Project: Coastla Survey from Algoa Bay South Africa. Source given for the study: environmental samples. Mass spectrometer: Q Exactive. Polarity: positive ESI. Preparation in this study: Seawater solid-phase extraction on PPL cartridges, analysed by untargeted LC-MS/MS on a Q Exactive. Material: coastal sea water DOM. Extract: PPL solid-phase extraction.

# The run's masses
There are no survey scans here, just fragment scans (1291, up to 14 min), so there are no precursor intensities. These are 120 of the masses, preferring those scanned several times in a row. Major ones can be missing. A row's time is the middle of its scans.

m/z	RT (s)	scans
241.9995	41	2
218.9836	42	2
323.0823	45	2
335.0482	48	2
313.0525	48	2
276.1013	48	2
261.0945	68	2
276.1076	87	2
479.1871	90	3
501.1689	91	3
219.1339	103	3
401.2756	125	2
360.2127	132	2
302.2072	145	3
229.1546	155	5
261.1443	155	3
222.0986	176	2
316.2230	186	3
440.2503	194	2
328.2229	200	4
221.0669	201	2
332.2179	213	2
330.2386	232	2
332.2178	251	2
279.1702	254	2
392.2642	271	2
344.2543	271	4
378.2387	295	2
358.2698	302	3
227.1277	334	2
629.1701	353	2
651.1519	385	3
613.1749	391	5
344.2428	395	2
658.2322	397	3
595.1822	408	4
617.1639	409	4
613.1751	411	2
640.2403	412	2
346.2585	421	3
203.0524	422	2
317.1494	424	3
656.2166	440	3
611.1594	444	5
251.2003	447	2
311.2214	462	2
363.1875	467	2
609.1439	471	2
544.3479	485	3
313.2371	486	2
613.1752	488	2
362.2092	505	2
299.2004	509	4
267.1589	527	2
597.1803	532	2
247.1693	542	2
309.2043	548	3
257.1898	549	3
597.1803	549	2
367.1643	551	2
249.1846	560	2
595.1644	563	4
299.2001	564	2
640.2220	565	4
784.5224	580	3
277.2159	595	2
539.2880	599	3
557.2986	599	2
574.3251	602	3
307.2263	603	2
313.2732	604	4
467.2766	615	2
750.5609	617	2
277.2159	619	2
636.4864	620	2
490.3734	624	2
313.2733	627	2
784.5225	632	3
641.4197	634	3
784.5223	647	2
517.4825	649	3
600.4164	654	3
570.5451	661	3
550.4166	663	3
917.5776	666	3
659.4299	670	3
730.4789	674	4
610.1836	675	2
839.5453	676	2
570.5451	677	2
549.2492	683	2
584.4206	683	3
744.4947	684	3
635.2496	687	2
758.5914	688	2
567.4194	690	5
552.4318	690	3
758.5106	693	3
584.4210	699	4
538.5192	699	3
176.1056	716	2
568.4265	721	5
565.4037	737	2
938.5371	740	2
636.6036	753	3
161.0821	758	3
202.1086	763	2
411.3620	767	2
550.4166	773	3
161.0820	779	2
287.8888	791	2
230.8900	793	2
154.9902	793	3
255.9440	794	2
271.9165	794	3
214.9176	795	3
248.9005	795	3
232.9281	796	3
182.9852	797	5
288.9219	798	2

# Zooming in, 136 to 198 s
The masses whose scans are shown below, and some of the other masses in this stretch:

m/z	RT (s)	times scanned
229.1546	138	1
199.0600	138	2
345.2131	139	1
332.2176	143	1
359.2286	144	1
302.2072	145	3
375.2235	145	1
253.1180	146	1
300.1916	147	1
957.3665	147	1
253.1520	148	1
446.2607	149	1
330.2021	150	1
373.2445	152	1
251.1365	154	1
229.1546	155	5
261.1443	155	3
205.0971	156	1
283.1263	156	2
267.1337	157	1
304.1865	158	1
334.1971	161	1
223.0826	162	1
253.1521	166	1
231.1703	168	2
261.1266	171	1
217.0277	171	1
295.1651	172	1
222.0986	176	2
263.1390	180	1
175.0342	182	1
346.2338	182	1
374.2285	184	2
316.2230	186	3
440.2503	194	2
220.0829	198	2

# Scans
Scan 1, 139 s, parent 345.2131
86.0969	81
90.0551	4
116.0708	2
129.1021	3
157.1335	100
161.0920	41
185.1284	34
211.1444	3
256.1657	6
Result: Likely formula C15H28N4O5 ([M+H]+, ion C15H29N4O5+). Class: Polypeptides.
Possible structures for C15H28N4O5 [M+H]+ (probability): CC(C)CC(N)C(=O)NC(C)C(=O)NC(C)C(=O)NC(C)C(=O)O 9%; CCC(C)C(NC(=O)C(C)N)C(=O)NC(C)C(=O)NC(C)C(=O)O (in silico) 6%; CC(C)CC(NC(=O)C(C)N)C(=O)NC(C)C(=O)NC(C)C(=O)O (in silico) 6%; not listed 79%
Annotated peaks: 86.0969 C5H12N+; 90.0551 C3H8NO2+; 157.1335 C8H17N2O+; 161.0920 C6H13N2O3+; 185.1284 C9H17N2O2+; 256.1657 C12H22N3O3+

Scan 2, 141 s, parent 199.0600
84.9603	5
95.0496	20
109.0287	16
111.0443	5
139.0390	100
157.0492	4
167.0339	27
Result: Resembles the [M+H-H2O]+ spectrum of Vanylglycol (COc1cc(C(O)CO)ccc1O, m/z 167.0703); the precursor differs by +O2. 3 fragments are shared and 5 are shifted. Ion formula C9H11O5+. Treat the relationship as a lead only.
Annotated peaks: 95.0496 C6H7O+; 109.0287 C6H5O2+; 111.0443 C6H7O2+; 139.0390 C7H7O3+; 157.0492 C7H9O4+; 167.0339 C8H7O4+

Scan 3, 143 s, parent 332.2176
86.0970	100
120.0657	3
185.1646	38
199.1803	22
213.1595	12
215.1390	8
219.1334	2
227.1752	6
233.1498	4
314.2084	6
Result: Likely formula C15H29N3O5 ([M+H]+, ion C15H30N3O5+). Class: Polypeptides.
Possible structures for C15H29N3O5 [M+H]+ (probability): Ile-Ile-Ser, CCC(C)C(N)C(=O)NC(C(=O)NC(CO)C(=O)O)C(C)CC 9%; Ile-Leu-Ser, CCC(C)C(N)C(=O)NC(CC(C)C)C(=O)NC(CO)C(=O)O 8%; Leu-Ile-Ser, CCC(C)C(NC(=O)C(N)CC(C)C)C(=O)NC(CO)C(=O)O 7%; Leu-Leu-Ser, CC(C)CC(N)C(=O)NC(CC(C)C)C(=O)NC(CO)C(=O)O 5%; not listed 71%
Annotated peaks: 86.0970 C5H12N+; 185.1646 C10H21N2O+; 199.1803 C11H23N2O+; 213.1595 C11H21N2O2+; 215.1390 C10H19N2O3+; 227.1752 C12H23N2O2+; 233.1498 C10H21N2O4+; 314.2084 C15H28N3O4+

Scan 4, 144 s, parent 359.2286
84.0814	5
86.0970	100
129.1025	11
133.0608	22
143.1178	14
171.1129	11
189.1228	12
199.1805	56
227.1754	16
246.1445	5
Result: Likely formula C16H30N4O5 ([M+H]+, ion C16H31N4O5+). Class: Polypeptides.
Annotated peaks: 84.0814 C5H10N+; 86.0970 C5H12N+; 129.1025 C6H13N2O+; 133.0608 C4H9N2O3+; 143.1178 C7H15N2O+; 171.1129 C8H15N2O2+; 189.1228 C8H17N2O3+; 199.1805 C11H23N2O+; 227.1754 C12H23N2O2+; 246.1445 C10H20N3O4+

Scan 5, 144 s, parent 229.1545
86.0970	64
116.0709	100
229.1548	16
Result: Likely formula C11H20N2O3 ([M+H]+, ion C11H21N2O3+). Class: Carboxylic acids and derivatives.
Possible structures for C11H20N2O3 [M+H]+ (probability): H-Ile-Pro-OH, CCC(C)C(N)C(=O)N1CCCC1C(=O)O 29%; Leucylproline, CC(C)CC(N)C(=O)N1CCCC1C(=O)O 17%; not listed 54%
Annotated peaks: 86.0970 C5H12N+; 116.0709 C5H10NO2+; 229.1548 C11H21N2O3+ precursor

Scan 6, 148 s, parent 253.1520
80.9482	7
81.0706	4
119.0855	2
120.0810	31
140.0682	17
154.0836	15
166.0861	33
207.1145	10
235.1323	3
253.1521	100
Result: Likely formula C11H22N2O3 ([M+Na]+, ion C11H22N2NaO3+). Class: Carboxylic acids and derivatives.
Annotated peaks: 81.0706 C6H9+; 119.0855 C9H11+; 120.0810 C8H10N+; 140.0682 C5H11NNaO2+; 154.0836 C6H13NNaO2+; 166.0861 C9H12NO2+; 253.1521 C11H22N2NaO3+ precursor

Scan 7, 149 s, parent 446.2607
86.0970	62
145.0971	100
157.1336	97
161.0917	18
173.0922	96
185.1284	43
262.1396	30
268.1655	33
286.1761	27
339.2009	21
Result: Likely formula C19H35N5O7 ([M+H]+, ion C19H36N5O7+). Class: Polypeptides.
Annotated peaks: 86.0970 C5H12N+; 145.0971 C6H13N2O2+; 157.1336 C8H17N2O+; 161.0917 C6H13N2O3+; 173.0922 C7H13N2O3+; 185.1284 C9H17N2O2+; 262.1396 C10H20N3O5+; 268.1655 C13H22N3O3+; 286.1761 C13H24N3O4+

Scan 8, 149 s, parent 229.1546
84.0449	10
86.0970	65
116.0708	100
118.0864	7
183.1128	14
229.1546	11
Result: [M+H]+ of C11H20N2O3; a weak lead is H-Ile-Pro-OH, CCC(C)C(N)C(=O)N1CCCC1C(=O)O or something close to it. Class: Carboxylic acids and derivatives.
Possible structures for C11H20N2O3 [M+H]+ (probability): H-Ile-Pro-OH, CCC(C)C(N)C(=O)N1CCCC1C(=O)O 18%; Leucylproline, CC(C)CC(N)C(=O)N1CCCC1C(=O)O 14%; not listed 68%
Annotated peaks: 84.0449 C4H6NO+; 86.0970 C5H12N+; 116.0708 C5H10NO2+; 118.0864 C5H12NO2+; 183.1128 C9H15N2O2+; 229.1546 C11H21N2O3+ precursor

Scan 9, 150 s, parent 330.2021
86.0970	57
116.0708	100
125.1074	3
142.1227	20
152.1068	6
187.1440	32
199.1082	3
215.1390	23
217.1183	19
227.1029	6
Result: [M+H]+ of C15H27N3O5; a weak lead is Ile-Thr-Pro, CCC(C)C(N)C(=O)NC(C(=O)N1CCCC1C(=O)O)C(C)O or something close to it. Class: Carboxylic acids and derivatives.
Possible structures for C15H27N3O5 [M+H]+ (probability): Ile-Thr-Pro, CCC(C)C(N)C(=O)NC(C(=O)N1CCCC1C(=O)O)C(C)O 25%; Leu-Thr-Pro, CC(C)CC(N)C(=O)NC(C(=O)N1CCCC1C(=O)O)C(C)O 13%; not listed 62%
Annotated peaks: 86.0970 C5H12N+; 116.0708 C5H10NO2+; 142.1227 C8H16NO+; 152.1068 C9H14NO+; 187.1440 C9H19N2O2+; 215.1390 C10H19N2O3+; 217.1183 C9H17N2O4+; 227.1029 C10H15N2O4+

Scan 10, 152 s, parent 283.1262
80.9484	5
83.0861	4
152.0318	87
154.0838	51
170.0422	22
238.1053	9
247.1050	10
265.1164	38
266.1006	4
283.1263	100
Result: [M+Na]+ of C11H20N2O5; a weak lead is gamma-Glutamylleucine, CC(C)CC(NC(=O)CCC(N)C(=O)O)C(=O)O or something close to it. Class: Carboxylic acids and derivatives.
Possible structures for C11H20N2O5 [M+Na]+ (probability): gamma-Glutamylleucine, CC(C)CC(NC(=O)CCC(N)C(=O)O)C(=O)O 15%; gamma-Glu-Ile, CCC(C)C(NC(=O)CCC(N)C(=O)O)C(=O)O 5%; not listed 80%
Annotated peaks: 83.0861 C6H11+; 152.0318 C5H7NNaO3+; 154.0838 C6H13NNaO2+; 170.0422 C5H9NNaO4+; 238.1053 C10H17NNaO4+; 265.1164 C11H18N2NaO4+; 266.1006 C11H17NNaO5+; 283.1263 C11H20N2NaO5+ precursor

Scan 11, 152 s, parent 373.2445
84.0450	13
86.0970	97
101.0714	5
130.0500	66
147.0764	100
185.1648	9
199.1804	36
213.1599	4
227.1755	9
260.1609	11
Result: Likely formula C17H32N4O5 ([M+H]+, ion C17H33N4O5+).
Annotated peaks: 84.0450 C4H6NO+; 86.0970 C5H12N+; 101.0714 C4H9N2O+; 130.0500 C5H8NO3+; 147.0764 C5H11N2O3+; 185.1648 C10H21N2O+; 199.1804 C11H23N2O+; 213.1599 C11H21N2O2+; 227.1755 C12H23N2O2+; 260.1609 C11H22N3O4+

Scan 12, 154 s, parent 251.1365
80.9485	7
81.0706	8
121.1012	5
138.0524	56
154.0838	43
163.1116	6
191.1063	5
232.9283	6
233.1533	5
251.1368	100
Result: Comes out with scan 8, and together they fit one molecule, C11H20N2O3, as [M+H]+ there and [M+Na]+ here. That would make the ion C11H20N2NaO3+.
Annotated peaks: 81.0706 C6H9+; 121.1012 C9H13+; 138.0524 C5H9NNaO2+; 154.0838 C6H13NNaO2+; 163.1116 C11H15O+; 251.1368 C11H20N2NaO3+ precursor

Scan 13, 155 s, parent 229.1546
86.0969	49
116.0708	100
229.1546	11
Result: Likely formula C11H20N2O3 ([M+H]+, ion C11H21N2O3+). Class: Carboxylic acids and derivatives.
Possible structures for C11H20N2O3 [M+H]+ (probability): H-Ile-Pro-OH, CCC(C)C(N)C(=O)N1CCCC1C(=O)O 29%; Leucylproline, CC(C)CC(N)C(=O)N1CCCC1C(=O)O 17%; not listed 54%
Annotated peaks: 86.0969 C5H12N+; 116.0708 C5H10NO2+; 229.1546 C11H21N2O3+ precursor

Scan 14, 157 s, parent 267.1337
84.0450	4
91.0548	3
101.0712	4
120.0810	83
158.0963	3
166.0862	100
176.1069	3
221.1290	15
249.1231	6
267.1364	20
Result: Likely H-Thr-Phe-OH, CC(O)C(N)C(=O)NC(Cc1ccccc1)C(=O)O or a close isomer (C13H18N2O4, [M+H]+). Class: Carboxylic acids and derivatives.
Annotated peaks: 120.0810 C8H10N+; 166.0862 C9H12NO2+; 221.1290 C12H17N2O2+; 249.1231 C13H17N2O3+; 267.1364 C13H19N2O4+ precursor

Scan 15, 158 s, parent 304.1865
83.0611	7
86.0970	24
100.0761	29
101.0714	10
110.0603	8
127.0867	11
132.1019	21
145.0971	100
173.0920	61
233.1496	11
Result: Likely formula C13H25N3O5 ([M+H]+, ion C13H26N3O5+). Class: Polypeptides.
Possible structures for C13H25N3O5 [M+H]+ (probability): Ala-Thr-Leu, CC(C)CC(NC(=O)C(NC(=O)C(C)N)C(C)O)C(=O)O 11%; Thr-Ala-Leu, CC(C)CC(NC(=O)C(C)NC(=O)C(N)C(C)O)C(=O)O 6%; Ala-Thr-Ile, CCC(C)C(NC(=O)C(NC(=O)C(C)N)C(C)O)C(=O)O 4%; not listed 79%
Annotated peaks: 83.0611 C4H7N2+; 86.0970 C5H12N+; 100.0761 C5H10NO+; 101.0714 C4H9N2O+; 110.0603 C6H8NO+; 127.0867 C6H11N2O+; 132.1019 C6H14NO2+; 145.0971 C6H13N2O2+; 173.0920 C7H13N2O3+; 233.1496 C10H21N2O4+

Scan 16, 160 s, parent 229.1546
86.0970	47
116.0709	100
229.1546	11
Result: Likely formula C11H20N2O3 ([M+H]+, ion C11H21N2O3+). Class: Carboxylic acids and derivatives.
Possible structures for C11H20N2O3 [M+H]+ (probability): H-Ile-Pro-OH, CCC(C)C(N)C(=O)N1CCCC1C(=O)O 29%; Leucylproline, CC(C)CC(N)C(=O)N1CCCC1C(=O)O 17%; not listed 54%
Annotated peaks: 86.0970 C5H12N+; 116.0709 C5H10NO2+; 229.1546 C11H21N2O3+ precursor

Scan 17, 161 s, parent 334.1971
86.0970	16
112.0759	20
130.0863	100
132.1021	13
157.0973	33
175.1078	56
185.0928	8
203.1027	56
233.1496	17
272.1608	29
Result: Likely formula C14H27N3O6 ([M+H]+, ion C14H28N3O6+).
Annotated peaks: 86.0970 C5H12N+; 112.0759 C6H10NO+; 130.0863 C6H12NO2+; 132.1021 C6H14NO2+; 157.0973 C7H13N2O2+; 175.1078 C7H15N2O3+; 185.0928 C8H13N2O3+; 203.1027 C8H15N2O4+; 233.1496 C10H21N2O4+; 272.1608 C12H22N3O4+

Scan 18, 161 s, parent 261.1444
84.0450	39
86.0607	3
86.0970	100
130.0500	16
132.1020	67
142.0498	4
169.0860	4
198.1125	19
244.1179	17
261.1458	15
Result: Comes out with scan 10, and the two masses fit one molecule, C11H20N2O5, as [M+Na]+ there and [M+H]+ here. Level 2: gamma-Glutamylleucine | C11H20N2O5 | [M+H]+ | CC(C)CC(N=C(O)CCC(N)C(=O)O)C(=O)O Stereochemistry is not determined. (Organic acids and derivatives > Carboxylic acids and derivatives).
Annotated peaks: 84.0450 C4H6NO+; 86.0607 C4H8NO+; 86.0970 C5H12N+; 130.0500 C5H8NO3+; 132.1020 C6H14NO2+; 142.0498 C6H8NO3+; 169.0860 C9H13O3+; 198.1125 C10H16NO3+; 244.1179 C11H18NO5+; 261.1458 C11H21N2O5+ precursor

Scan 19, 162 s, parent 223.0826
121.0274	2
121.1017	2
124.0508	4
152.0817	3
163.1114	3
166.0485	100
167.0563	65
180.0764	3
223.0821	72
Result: Likely formula C9H10N4O3 ([M+H]+, ion C9H11N4O3+). Class: Pteridines and derivatives.
Possible structures for C9H10N4O3 [M+H]+ (probability): CCC(=O)C1=NC2C(O)=NC(O)=NC2=NC1 (in silico) 14%; not listed 86%
Annotated peaks: 124.0508 C5H6N3O+; 166.0485 C6H6N4O2+•; 167.0563 C6H7N4O2+; 223.0821 C9H11N4O3+ precursor

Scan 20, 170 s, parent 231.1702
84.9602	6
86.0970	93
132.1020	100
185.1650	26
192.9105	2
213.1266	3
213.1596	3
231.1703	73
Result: Likely formula C11H22N2O3 ([M+H]+, ion C11H23N2O3+). Class: Carboxylic acids and derivatives.
Possible structures for C11H22N2O3 [M+H]+ (probability): Valylleucine, CC(C)CC(NC(=O)C(N)C(C)C)C(=O)O 6%; ValylIsoleucine, CCC(C)C(NC(=O)C(N)C(C)C)C(=O)O 6%; not listed 88%
Annotated peaks: 86.0970 C5H12N+; 132.1020 C6H14NO2+; 185.1650 C10H21N2O+; 231.1703 C11H23N2O3+ precursor

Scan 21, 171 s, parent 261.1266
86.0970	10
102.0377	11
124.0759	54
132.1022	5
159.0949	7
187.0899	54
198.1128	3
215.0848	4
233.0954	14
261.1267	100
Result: Best ion formula, uncertain: C11H21N2O3S+. Class: Carboxylic acids and derivatives.
Annotated peaks: 86.0970 C5H12N+; 102.0377 C4H8NS+; 124.0759 C7H10NO+; 132.1022 C6H14NO2+; 159.0949 C7H15N2S+; 187.0899 C8H15N2OS+; 198.1128 C10H16NO3+; 215.0848 C9H15N2O2S+; 233.0954 C9H17N2O3S+; 261.1267 C11H21N2O3S+ precursor

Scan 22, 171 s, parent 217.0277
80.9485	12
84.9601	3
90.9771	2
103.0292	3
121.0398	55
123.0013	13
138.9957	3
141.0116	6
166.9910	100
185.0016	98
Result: Best ion formula, uncertain: C7H9N2O4S+.
Annotated peaks: 121.0398 C6H5N2O+; 123.0013 C5H3N2S+; 141.0116 C5H5N2OS+; 185.0016 C6H5N2O3S+

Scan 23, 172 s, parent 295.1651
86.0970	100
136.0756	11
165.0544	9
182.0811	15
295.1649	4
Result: [M+H]+ of C15H22N2O4; a weak lead is H-Leu-Tyr-OH, CC(C)CC(N)C(=O)NC(Cc1ccc(O)cc1)C(=O)O or something close to it. Class: Carboxylic acids and derivatives.
Annotated peaks: 86.0970 C5H12N+; 136.0756 C8H10NO+; 165.0544 C9H9O3+; 182.0811 C9H12NO3+; 295.1649 C15H23N2O4+ precursor

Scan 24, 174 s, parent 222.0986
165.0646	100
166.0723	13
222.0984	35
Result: [M+H]+ of C9H11N5O2; best candidate, uncertain: Isosepiapterin, CCC(=O)C1=Nc2c([nH]c(N)nc2=O)NC1. Class: Pteridines and derivatives.
Possible structures (probability): Isosepiapterin, CCC(=O)C1=Nc2c([nH]c(N)nc2=O)NC1 as [M+H]+ 54%; Dihydrobiopterin, CC(O)C(O)C1=Nc2c([nH]c(N)nc2=O)NC1 as [M+H-H2O]+ 3%; not listed 43%
Annotated peaks: 165.0646 C6H7N5O+•; 166.0723 C6H8N5O+; 222.0984 C9H12N5O2+ precursor

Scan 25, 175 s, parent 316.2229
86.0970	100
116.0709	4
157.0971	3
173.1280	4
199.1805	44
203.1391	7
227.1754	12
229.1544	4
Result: Likely formula C15H29N3O4 ([M+H]+, ion C15H30N3O4+). Class: Polypeptides.
Possible structures for C15H29N3O4 [M+H]+ (probability): Ile-Ile-Ala, CCC(C)C(N)C(=O)NC(C(=O)NC(C)C(=O)O)C(C)CC 9%; Leu-Leu-Ala, CC(C)CC(N)C(=O)NC(CC(C)C)C(=O)NC(C)C(=O)O 6%; Ile-Leu-Ala, CCC(C)C(N)C(=O)NC(CC(C)C)C(=O)NC(C)C(=O)O 6%; Leu-Ile-Ala, CCC(C)C(NC(=O)C(N)CC(C)C)C(=O)NC(C)C(=O)O 5%; not listed 74%
Annotated peaks: 86.0970 C5H12N+; 116.0709 C5H10NO2+; 199.1805 C11H23N2O+; 203.1391 C9H19N2O3+; 227.1754 C12H23N2O2+

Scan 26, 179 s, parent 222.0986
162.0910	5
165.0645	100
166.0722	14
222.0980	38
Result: Likely formula C9H11N5O2 ([M+H]+, ion C9H12N5O2+).
Possible structures (probability): Isosepiapterin, CCC(=O)C1=Nc2c([nH]c(N)nc2=O)NC1 as [M+H]+ 14%; Dihydrobiopterin, CC(O)C(O)C1=Nc2c([nH]c(N)nc2=O)NC1 as [M+H-H2O]+ 7%; not listed 79%
Annotated peaks: 165.0645 C6H7N5O+•; 166.0722 C6H8N5O+; 222.0980 C9H12N5O2+ precursor

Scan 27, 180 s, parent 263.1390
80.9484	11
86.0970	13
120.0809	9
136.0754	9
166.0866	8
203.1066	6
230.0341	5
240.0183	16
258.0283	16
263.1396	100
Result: Composition C14H19N2O3+; not identified further. A better scan would help confirm this.

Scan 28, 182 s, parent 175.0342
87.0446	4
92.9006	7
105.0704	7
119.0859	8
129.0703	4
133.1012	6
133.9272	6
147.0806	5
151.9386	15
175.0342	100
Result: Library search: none. No confident formula.

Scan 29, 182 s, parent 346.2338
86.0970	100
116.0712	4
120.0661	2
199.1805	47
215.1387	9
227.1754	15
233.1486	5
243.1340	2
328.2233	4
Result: Likely formula C16H31N3O5 ([M+H]+, ion C16H32N3O5+). Class: Polypeptides.
Annotated peaks: 86.0970 C5H12N+; 116.0712 C5H10NO2+; 199.1805 C11H23N2O+; 215.1387 C10H19N2O3+; 227.1754 C12H23N2O2+; 328.2233 C16H30N3O4+

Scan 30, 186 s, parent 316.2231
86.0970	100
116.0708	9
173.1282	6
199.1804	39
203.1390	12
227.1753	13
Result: Likely formula C15H29N3O4 ([M+H]+, ion C15H30N3O4+). Class: Polypeptides.
Possible structures for C15H29N3O4 [M+H]+ (probability): Ile-Ile-Ala, CCC(C)C(N)C(=O)NC(C(=O)NC(C)C(=O)O)C(C)CC 9%; Leu-Leu-Ala, CC(C)CC(N)C(=O)NC(CC(C)C)C(=O)NC(C)C(=O)O 6%; Ile-Leu-Ala, CCC(C)C(N)C(=O)NC(CC(C)C)C(=O)NC(C)C(=O)O 6%; Leu-Ile-Ala, CCC(C)C(NC(=O)C(N)CC(C)C)C(=O)NC(C)C(=O)O 5%; not listed 74%
Annotated peaks: 86.0970 C5H12N+; 116.0708 C5H10NO2+; 173.1282 C8H17N2O2+; 199.1804 C11H23N2O+; 203.1390 C9H19N2O3+; 227.1753 C12H23N2O2+

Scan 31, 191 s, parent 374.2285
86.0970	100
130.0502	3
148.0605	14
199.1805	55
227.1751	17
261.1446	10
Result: Likely formula C17H31N3O6 ([M+H]+, ion C17H32N3O6+).
Possible structures for C17H31N3O6 [M+H]+ (probability): Ile-Ile-Glu, CCC(C)C(N)C(=O)NC(C(=O)NC(CCC(=O)O)C(=O)O)C(C)CC 6%; Leu-Leu-Glu, CC(C)CC(N)C(=O)NC(CC(C)C)C(=O)NC(CCC(=O)O)C(=O)O 6%; Ile-Leu-Glu, CCC(C)C(N)C(=O)NC(CC(C)C)C(=O)NC(CCC(=O)O)C(=O)O 5%; not listed 83%
Annotated peaks: 86.0970 C5H12N+; 148.0605 C5H10NO4+; 199.1805 C11H23N2O+; 227.1751 C12H23N2O2+; 261.1446 C11H21N2O5+

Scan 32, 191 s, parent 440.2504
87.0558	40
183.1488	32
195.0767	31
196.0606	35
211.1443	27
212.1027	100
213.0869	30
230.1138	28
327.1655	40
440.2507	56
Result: Likely formula C20H33N5O6 ([M+H]+, ion C20H34N5O6+).
Possible structures for C20H33N5O6 [M+H]+ (probability): CC(C)CC(N)C(=O)N1CCCC1C(=O)NC(CC(N)=O)C(=O)N1CCCC1C(=O)O (in silico) 6%; CCC(C)C(N)C(=O)N1CCCC1C(=O)NC(CC(N)=O)C(=O)N1CCCC1C(=O)O (in silico) 4%; not listed 90%
Annotated peaks: 87.0558 C3H7N2O+; 183.1488 C10H19N2O+; 195.0767 C9H11N2O3+; 196.0606 C9H10NO4+; 211.1443 C11H19N2O2+; 212.1027 C9H14N3O3+; 213.0869 C9H13N2O4+; 230.1138 C9H16N3O4+; 440.2507 C20H34N5O6+ precursor

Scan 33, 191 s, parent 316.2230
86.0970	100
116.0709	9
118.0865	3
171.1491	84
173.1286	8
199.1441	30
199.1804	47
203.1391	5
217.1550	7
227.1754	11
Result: Likely formula C15H29N3O4 ([M+H]+, ion C15H30N3O4+).
Possible structures for C15H29N3O4 [M+H]+ (probability): Leu-Leu-Ala, CC(C)CC(N)C(=O)NC(CC(C)C)C(=O)NC(C)C(=O)O 13%; Leu-Ile-Ala, CCC(C)C(NC(=O)C(N)CC(C)C)C(=O)NC(C)C(=O)O 6%; Ile-Leu-Ala, CCC(C)C(N)C(=O)NC(CC(C)C)C(=O)NC(C)C(=O)O 5%; Ile-Ile-Ala, CCC(C)C(N)C(=O)NC(C(=O)NC(C)C(=O)O)C(C)CC 4%; not listed 72%
Annotated peaks: 86.0970 C5H12N+; 116.0709 C5H10NO2+; 171.1491 C9H19N2O+; 173.1286 C8H17N2O2+; 199.1441 C10H19N2O2+; 199.1804 C11H23N2O+; 203.1391 C9H19N2O3+; 217.1550 C10H21N2O3+; 227.1754 C12H23N2O2+

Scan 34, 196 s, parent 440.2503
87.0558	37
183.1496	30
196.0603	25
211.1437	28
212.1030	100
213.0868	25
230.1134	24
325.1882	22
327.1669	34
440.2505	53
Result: Likely formula C20H33N5O6 ([M+H]+, ion C20H34N5O6+).
Possible structures for C20H33N5O6 [M+H]+ (probability): CC(C)CC(N)C(=O)N1CCCC1C(=O)NC(CC(N)=O)C(=O)N1CCCC1C(=O)O (in silico) 6%; CCC(C)C(N)C(=O)N1CCCC1C(=O)NC(CC(N)=O)C(=O)N1CCCC1C(=O)O (in silico) 4%; not listed 90%
Annotated peaks: 87.0558 C3H7N2O+; 183.1496 C10H19N2O+; 196.0603 C9H10NO4+; 211.1437 C11H19N2O2+; 212.1030 C9H14N3O3+; 213.0868 C9H13N2O4+; 230.1134 C9H16N3O4+; 325.1882 C15H25N4O4+; 327.1669 C14H23N4O5+; 440.2505 C20H34N5O6+ precursor

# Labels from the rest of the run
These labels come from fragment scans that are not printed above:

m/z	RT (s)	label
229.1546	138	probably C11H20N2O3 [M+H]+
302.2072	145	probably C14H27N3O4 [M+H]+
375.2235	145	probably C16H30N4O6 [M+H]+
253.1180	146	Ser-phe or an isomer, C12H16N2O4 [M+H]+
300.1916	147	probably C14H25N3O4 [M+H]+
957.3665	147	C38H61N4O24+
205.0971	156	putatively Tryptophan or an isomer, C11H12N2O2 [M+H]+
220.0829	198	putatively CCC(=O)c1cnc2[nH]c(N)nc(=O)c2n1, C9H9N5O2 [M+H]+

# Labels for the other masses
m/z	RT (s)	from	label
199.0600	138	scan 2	C9H11O5+
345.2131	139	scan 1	probably C15H28N4O5 [M+H]+
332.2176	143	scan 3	probably C15H29N3O5 [M+H]+
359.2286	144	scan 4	probably C16H30N4O5 [M+H]+
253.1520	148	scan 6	probably C11H22N2O3 [M+Na]+
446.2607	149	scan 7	probably C19H35N5O7 [M+H]+
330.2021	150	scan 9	tentatively Ile-Thr-Pro or an isomer, C15H27N3O5 [M+H]+
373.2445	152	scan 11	probably C17H32N4O5 [M+H]+
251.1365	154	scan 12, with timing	probably [M+Na]+ of the molecule that gives 229.1546 (tentatively H-Ile-Pro-OH or an isomer)
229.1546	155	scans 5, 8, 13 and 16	tentatively H-Ile-Pro-OH or an isomer, C11H20N2O3 [M+H]+
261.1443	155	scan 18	putatively gamma-Glutamylleucine or an isomer, C11H20N2O5 [M+H]+
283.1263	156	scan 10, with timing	probably [M+Na]+ of the molecule that gives 261.1443 (putatively gamma-Glutamylleucine or an isomer)
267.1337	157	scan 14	likely H-Thr-Phe-OH or an isomer, C13H18N2O4 [M+H]+
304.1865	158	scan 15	probably C13H25N3O5 [M+H]+
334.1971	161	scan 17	probably C14H27N3O6 [M+H]+
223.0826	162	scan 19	probably C9H10N4O3 [M+H]+
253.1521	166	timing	probably [M+Na]+ of the molecule that gives 231.1703 (C11H22N2O3)
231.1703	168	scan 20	probably C11H22N2O3 [M+H]+
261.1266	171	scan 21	tentatively C11H21N2O3S+
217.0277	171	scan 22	tentatively C7H9N2O4S+
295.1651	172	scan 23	tentatively H-Leu-Tyr-OH or an isomer, C15H22N2O4 [M+H]+
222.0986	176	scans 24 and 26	tentatively Isosepiapterin, C9H11N5O2 [M+H]+
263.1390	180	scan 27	probably C14H19N2O3+
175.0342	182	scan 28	not assigned
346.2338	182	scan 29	probably C16H31N3O5 [M+H]+
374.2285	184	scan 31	probably C17H31N3O6 [M+H]+
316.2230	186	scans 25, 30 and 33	probably C15H29N3O4 [M+H]+
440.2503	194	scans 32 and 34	probably C20H33N5O6 [M+H]+

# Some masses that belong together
- At 155 s, 2 masses probably come from one molecule, tentatively H-Ile-Pro-OH or an isomer (C11H20N2O3): 229.1546 [M+H]+ and 251.1365 [M+Na]+.
- At 155 s, 2 masses probably come from one molecule, putatively gamma-Glutamylleucine or an isomer (C11H20N2O5): 261.1443 [M+H]+ and 283.1263 [M+Na]+.
- At 168 s, 2 masses probably come from one molecule, C11H22N2O3: 231.1703 [M+H]+ and 253.1521 [M+Na]+.